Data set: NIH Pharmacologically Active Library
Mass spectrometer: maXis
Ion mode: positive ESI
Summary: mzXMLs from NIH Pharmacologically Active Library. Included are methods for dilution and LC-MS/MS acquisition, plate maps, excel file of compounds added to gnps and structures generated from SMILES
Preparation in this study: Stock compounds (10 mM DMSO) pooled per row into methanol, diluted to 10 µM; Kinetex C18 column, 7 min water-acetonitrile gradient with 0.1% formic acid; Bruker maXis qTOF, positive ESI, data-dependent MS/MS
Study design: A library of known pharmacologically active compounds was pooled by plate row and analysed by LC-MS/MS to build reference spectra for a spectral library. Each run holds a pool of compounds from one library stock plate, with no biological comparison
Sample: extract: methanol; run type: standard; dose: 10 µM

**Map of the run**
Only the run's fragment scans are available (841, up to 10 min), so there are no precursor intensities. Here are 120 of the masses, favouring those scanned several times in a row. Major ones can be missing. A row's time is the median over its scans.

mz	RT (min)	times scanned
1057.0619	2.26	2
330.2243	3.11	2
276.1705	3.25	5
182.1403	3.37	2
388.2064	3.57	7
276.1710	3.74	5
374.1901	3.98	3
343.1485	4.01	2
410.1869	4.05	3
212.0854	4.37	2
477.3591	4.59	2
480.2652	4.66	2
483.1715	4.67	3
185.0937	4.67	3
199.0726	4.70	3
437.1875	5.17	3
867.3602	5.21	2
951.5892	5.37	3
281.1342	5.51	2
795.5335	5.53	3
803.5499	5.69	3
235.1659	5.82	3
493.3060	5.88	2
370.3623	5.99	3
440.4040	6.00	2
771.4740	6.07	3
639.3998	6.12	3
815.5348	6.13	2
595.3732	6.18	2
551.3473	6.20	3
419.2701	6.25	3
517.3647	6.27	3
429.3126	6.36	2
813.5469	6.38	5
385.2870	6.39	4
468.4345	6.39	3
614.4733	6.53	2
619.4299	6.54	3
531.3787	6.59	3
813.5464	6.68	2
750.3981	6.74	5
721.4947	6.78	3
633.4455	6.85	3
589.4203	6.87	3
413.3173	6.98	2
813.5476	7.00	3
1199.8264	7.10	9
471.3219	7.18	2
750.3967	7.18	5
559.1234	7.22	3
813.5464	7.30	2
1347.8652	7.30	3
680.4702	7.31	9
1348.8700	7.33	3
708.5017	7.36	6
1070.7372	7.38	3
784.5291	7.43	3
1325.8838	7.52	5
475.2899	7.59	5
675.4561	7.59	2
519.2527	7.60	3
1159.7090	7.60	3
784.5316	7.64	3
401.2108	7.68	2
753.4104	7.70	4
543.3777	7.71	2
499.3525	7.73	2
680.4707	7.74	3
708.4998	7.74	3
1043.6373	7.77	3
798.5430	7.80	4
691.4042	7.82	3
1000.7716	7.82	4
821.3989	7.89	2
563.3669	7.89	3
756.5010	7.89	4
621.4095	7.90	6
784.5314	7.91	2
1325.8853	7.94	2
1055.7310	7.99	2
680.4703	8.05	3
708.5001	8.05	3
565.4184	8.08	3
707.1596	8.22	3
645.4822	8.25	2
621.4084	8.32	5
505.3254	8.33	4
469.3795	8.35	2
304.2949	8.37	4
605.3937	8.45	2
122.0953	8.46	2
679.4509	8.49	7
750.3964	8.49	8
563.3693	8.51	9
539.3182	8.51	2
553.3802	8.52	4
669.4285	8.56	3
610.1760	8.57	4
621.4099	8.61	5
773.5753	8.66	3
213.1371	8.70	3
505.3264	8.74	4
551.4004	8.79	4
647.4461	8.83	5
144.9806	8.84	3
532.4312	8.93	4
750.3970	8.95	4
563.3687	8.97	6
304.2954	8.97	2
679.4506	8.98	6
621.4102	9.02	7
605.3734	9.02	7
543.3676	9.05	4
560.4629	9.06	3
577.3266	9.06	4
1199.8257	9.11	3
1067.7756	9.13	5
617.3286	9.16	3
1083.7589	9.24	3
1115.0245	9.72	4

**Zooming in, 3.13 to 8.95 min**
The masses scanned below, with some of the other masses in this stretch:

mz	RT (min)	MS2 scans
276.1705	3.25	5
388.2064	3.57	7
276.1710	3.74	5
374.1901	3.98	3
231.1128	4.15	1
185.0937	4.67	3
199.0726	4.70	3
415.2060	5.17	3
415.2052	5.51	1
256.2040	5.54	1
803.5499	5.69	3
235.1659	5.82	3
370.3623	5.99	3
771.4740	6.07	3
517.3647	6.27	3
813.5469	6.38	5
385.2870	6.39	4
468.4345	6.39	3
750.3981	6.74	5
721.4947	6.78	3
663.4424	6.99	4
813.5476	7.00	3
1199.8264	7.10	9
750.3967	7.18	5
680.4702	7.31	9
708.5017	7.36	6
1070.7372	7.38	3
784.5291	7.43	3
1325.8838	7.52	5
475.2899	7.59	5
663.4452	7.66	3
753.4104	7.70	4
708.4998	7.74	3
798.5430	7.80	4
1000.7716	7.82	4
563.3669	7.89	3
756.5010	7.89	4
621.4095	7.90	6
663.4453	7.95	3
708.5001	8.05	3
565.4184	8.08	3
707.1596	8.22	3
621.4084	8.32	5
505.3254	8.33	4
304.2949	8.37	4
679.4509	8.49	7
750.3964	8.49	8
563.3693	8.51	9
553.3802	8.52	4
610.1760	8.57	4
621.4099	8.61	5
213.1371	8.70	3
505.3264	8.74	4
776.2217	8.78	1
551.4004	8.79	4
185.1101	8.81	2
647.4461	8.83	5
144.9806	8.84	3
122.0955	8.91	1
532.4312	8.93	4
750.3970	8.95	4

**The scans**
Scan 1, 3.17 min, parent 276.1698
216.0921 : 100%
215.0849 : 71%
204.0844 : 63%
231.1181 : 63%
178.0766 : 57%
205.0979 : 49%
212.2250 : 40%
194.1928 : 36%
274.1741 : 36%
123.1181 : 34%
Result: Tentative composition C15H22N3O2+. A better scan would help confirm this. Some main peaks are unassigned, so the spectrum may be mixed.

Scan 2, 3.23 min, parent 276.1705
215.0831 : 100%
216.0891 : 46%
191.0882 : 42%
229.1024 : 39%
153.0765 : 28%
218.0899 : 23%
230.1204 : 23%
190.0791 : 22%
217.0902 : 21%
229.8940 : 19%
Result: Tentative composition C15H22N3O2+. A better scan would help confirm this. Some main peaks are unassigned, so the spectrum may be mixed.

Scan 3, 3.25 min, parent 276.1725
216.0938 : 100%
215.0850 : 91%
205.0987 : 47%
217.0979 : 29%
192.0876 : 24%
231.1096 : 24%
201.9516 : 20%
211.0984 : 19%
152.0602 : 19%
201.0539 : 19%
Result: Tentative composition C20H22N+. Some main peaks are unassigned, so the spectrum may be mixed.

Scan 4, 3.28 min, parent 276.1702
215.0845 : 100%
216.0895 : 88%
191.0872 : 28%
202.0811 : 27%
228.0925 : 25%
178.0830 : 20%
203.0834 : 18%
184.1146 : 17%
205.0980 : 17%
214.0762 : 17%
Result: Tentative composition C15H22N3O2+. A better scan would help confirm this. Some main peaks are unassigned, so the spectrum may be mixed.

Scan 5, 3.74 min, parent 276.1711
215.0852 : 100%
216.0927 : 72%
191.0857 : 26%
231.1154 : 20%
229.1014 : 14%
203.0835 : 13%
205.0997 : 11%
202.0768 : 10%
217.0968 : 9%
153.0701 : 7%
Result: Fragments: 231.1154 C18H15+, 191.0857 C15H11+. The ion is C20H22N+. Confidence 1.00. Likely class: Dibenzocycloheptenes.

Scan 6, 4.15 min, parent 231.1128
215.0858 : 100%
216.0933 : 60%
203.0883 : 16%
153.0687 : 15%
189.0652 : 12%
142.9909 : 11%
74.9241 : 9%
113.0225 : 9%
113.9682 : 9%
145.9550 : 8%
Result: Precursor loses C3H6 to 189.0652. Fragments: 189.0652 C10H9N2O2+, 153.0687 C12H9+. Tentative composition C13H15N2O2+. Some main peaks are unassigned, so the spectrum may be mixed.

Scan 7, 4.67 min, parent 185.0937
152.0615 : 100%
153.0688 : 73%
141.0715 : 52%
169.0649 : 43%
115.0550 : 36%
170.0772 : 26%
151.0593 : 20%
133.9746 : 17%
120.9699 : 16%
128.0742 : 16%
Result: Tentative composition C13H13O+. Some main peaks are unassigned, so the spectrum may be mixed.

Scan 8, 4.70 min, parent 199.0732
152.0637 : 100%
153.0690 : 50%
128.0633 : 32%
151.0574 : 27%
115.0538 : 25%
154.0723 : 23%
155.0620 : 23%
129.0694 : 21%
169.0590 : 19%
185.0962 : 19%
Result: Fragment formulas: 129.0694 C10H9+, 115.0538 C9H7+. Tentative composition C13H11O2+. Some main peaks are unassigned, so the spectrum may be mixed.

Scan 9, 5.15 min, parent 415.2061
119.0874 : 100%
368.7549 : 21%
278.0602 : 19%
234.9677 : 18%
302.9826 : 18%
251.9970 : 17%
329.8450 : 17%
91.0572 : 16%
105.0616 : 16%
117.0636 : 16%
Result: Tentative composition C22H32NaO6+. A better scan would help confirm this. Some main peaks are unassigned, so the spectrum may be mixed.

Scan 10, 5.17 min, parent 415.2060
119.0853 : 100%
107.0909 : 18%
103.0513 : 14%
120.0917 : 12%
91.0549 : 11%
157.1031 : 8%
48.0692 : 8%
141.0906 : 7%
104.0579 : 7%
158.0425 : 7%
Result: Assigned product ions: 141.0906 C8H13O2+, 119.0853 C9H11+, 91.0549 C7H7+. Tentative composition C22H32NaO6+. Confidence 0.65.

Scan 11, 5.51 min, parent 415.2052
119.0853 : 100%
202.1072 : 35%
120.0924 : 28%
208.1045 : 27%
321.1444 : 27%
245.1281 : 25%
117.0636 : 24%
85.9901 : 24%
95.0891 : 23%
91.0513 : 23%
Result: Tentative composition C26H27N2O3+. A better scan would help confirm this. Confidence 0.76.

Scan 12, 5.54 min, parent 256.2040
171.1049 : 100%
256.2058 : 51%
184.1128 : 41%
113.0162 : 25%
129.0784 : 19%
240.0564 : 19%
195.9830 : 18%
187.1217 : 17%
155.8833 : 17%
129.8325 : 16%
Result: Tentative composition C18H26N+. A better scan would help confirm this.

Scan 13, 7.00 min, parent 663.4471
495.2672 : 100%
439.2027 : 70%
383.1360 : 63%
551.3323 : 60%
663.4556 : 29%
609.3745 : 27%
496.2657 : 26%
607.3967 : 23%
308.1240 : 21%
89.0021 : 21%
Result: Assigned product ions: 495.2672 C30H40O4P+, 439.2027 C26H32O4P+, 383.1360 C22H24O4P+. Tentative composition C42H64O4P+. Some main peaks are unassigned, so the spectrum may be mixed.

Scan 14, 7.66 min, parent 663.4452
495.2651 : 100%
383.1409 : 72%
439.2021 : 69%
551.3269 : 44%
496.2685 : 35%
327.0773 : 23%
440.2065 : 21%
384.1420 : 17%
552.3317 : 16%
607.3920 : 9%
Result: Assigned ions: 607.3920 C38H56O4P+, 551.3269 C34H48O4P+, 495.2651 C30H40O4P+, 439.2021 C26H32O4P+, 383.1409 C22H24O4P+. Likely Tris(2,4-di-tert-butylphenyl)phosphate, CC(C)(C)c1ccc(OP(=O)(Oc2ccc(C(C)(C)C)cc2C(C)(C)C)Oc2ccc(C(C)(C)C)cc2C(C)(C)C)c(C(C)(C)C)c1 (C42H63O4P, [M+H]+). Confidence 0.83. Likely class: Organic phosphoric acids and derivatives.
Structure candidates for C42H63O4P [M+H]+, most likely first:
- 0.83 Tris(2,4-di-tert-butylphenyl)phosphate, CC(C)(C)c1ccc(OP(=O)(Oc2ccc(C(C)(C)C)cc2C(C)(C)C)Oc2ccc(C(C)(C)C)cc2C(C)(C)C)c(C(C)(C)C)c1
- 0.17 other

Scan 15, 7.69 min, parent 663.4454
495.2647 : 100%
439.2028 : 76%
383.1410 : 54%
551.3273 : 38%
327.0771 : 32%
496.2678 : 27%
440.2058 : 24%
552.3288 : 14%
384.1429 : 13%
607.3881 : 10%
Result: Likely Tris(2,4-di-tert-butylphenyl)phosphate, CC(C)(C)c1ccc(OP(=O)(Oc2ccc(C(C)(C)C)cc2C(C)(C)C)Oc2ccc(C(C)(C)C)cc2C(C)(C)C)c(C(C)(C)C)c1 (C42H63O4P, [M+H]+). Confidence 0.83. Likely class: Organic phosphoric acids and derivatives.
Structure candidates for C42H63O4P [M+H]+, most likely first:
- 0.83 Tris(2,4-di-tert-butylphenyl)phosphate, CC(C)(C)c1ccc(OP(=O)(Oc2ccc(C(C)(C)C)cc2C(C)(C)C)Oc2ccc(C(C)(C)C)cc2C(C)(C)C)c(C(C)(C)C)c1
- 0.17 other

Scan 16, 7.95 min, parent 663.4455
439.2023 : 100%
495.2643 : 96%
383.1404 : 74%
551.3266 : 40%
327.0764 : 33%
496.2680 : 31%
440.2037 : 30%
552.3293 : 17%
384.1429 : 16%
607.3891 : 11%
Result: Assigned product ions: 551.3266 C34H48O4P+, 495.2643 C30H40O4P+, 439.2023 C26H32O4P+, 383.1404 C22H24O4P+. Likely Tris(2,4-di-tert-butylphenyl)phosphate, CC(C)(C)c1ccc(OP(=O)(Oc2ccc(C(C)(C)C)cc2C(C)(C)C)Oc2ccc(C(C)(C)C)cc2C(C)(C)C)c(C(C)(C)C)c1 (C42H63O4P, [M+H]+). Confidence 0.82. Likely class: Organic phosphoric acids and derivatives.
Structure candidates for C42H63O4P [M+H]+, most likely first:
- 0.82 Tris(2,4-di-tert-butylphenyl)phosphate, CC(C)(C)c1ccc(OP(=O)(Oc2ccc(C(C)(C)C)cc2C(C)(C)C)Oc2ccc(C(C)(C)C)cc2C(C)(C)C)c(C(C)(C)C)c1
- 0.18 other

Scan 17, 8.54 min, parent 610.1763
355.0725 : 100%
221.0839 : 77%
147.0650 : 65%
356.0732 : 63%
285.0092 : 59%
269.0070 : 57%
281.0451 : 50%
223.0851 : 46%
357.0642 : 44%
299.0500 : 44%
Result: Assigned ions: 357.0642 C11H17O13+, 356.0732 C18H14NO7+, 285.0092 C7H9O12+, 281.0451 C16H9O5+, 147.0650 C6H11O4+. Tentative composition C27H32NO15+. Confidence 0.52.

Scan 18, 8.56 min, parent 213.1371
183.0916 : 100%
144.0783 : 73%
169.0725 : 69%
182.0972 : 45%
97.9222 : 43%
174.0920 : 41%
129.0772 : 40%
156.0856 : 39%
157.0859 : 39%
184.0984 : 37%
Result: Tentative composition C14H17N2+. A better scan would help confirm this. Some main peaks are unassigned, so the spectrum may be mixed.

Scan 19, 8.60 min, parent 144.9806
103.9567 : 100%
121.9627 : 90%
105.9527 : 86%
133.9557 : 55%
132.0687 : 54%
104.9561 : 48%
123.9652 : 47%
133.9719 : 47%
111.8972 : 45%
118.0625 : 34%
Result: Likely inorganic or metal-containing ion. Confidence 0.80.

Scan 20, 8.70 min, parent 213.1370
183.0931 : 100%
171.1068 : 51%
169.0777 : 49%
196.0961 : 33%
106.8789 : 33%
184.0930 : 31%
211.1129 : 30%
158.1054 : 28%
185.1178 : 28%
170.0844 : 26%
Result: Tentative composition C14H17N2+. A better scan would help confirm this. Some main peaks are unassigned, so the spectrum may be mixed.

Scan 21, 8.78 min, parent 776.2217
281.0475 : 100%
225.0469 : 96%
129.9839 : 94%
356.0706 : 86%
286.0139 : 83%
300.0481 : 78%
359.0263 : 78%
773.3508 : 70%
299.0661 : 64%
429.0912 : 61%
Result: Likely siloxane background ion. A better scan would help confirm this. Confidence 0.93.

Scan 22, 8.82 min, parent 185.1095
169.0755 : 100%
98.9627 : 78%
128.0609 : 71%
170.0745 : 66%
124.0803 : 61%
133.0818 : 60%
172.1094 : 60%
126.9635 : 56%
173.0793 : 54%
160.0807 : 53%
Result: Tentative composition C12H13N2+. A better scan would help confirm this. Some main peaks are unassigned, so the spectrum may be mixed.

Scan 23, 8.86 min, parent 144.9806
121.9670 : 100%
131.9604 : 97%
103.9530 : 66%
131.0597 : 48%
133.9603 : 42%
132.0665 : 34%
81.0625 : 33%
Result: Likely inorganic or metal-containing ion. Confidence 0.80.

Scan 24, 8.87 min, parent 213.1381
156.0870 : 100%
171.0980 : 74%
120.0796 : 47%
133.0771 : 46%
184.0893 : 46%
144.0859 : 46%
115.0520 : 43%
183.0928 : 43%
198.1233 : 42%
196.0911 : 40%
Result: Tentative composition C14H17N2+. A better scan would help confirm this. Some main peaks are unassigned, so the spectrum may be mixed.

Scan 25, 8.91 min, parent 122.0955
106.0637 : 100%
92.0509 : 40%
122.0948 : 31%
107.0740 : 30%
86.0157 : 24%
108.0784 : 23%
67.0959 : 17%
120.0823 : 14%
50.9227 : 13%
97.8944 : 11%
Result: Likely formula C8H11N ([M+H]+, ion C8H12N+). A better scan would help confirm this. Confidence 0.81.
Structure candidates for C8H11N [M+H]+, most likely first:
- 0.49 N,N-Dimethylaniline, CN(C)c1ccccc1
- 0.10 2,4,6-Trimethylpyridine, Cc1cc(C)nc(C)c1
- 0.41 other

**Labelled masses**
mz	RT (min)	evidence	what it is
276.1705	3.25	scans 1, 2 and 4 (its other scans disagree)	tentatively C15H22N3O2+ (the spectrum may be mixed)
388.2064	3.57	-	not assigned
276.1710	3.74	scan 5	C20H22N+
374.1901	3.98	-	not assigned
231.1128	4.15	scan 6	tentatively C13H15N2O2+ (the spectrum may be mixed)
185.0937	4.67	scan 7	tentatively C13H13O+ (the spectrum may be mixed)
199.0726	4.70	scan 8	tentatively C13H11O2+ (the spectrum may be mixed)
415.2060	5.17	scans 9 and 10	tentatively C22H32NaO6+ (the spectrum may be mixed)
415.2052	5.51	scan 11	tentatively C26H27N2O3+
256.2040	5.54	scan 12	tentatively C18H26N+
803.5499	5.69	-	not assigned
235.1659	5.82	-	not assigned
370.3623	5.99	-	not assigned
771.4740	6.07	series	probably a PEG-type polymer or detergent, one of a series with steps of C2H4O
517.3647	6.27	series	probably a PEG-type polymer or detergent, one of a series with steps of C2H4O
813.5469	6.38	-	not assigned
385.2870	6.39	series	probably a PEG-type polymer or detergent, one of a series with steps of C2H4O
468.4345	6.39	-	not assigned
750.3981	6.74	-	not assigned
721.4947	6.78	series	probably a PEG-type polymer or detergent, one of a series with steps of C2H4O
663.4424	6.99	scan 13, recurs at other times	tentatively C42H64O4P+ (the spectrum may be mixed) (perhaps background, or a peak's tail)
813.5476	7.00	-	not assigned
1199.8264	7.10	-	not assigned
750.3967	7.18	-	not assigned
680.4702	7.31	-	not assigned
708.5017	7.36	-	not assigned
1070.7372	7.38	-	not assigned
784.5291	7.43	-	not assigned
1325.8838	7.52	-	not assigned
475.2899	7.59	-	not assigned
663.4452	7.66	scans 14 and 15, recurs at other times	likely Tris(2,4-di-tert-butylphenyl)phosphate, C42H63O4P [M+H]+, usually a lab contaminant (perhaps background, or a peak's tail)
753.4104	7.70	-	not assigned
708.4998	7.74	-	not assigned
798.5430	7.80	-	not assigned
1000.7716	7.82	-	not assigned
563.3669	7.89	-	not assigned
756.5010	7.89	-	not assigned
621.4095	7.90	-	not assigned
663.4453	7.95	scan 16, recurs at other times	likely Tris(2,4-di-tert-butylphenyl)phosphate, C42H63O4P [M+H]+, usually a lab contaminant (perhaps background, or a peak's tail)
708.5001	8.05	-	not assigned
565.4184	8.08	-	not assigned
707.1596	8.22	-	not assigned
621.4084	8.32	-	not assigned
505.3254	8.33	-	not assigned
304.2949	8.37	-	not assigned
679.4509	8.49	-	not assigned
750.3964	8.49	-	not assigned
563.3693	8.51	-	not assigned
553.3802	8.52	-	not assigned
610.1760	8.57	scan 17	tentatively C27H32NO15+
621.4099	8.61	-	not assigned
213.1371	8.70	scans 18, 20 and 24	tentatively C14H17N2+ (the spectrum may be mixed)
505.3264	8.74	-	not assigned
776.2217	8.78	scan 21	probably a siloxane background ion
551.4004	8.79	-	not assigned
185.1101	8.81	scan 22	tentatively C12H13N2+ (the spectrum may be mixed)
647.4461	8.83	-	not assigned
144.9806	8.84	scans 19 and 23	probably an inorganic or metal-containing ion
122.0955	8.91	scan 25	probably C8H11N [M+H]+
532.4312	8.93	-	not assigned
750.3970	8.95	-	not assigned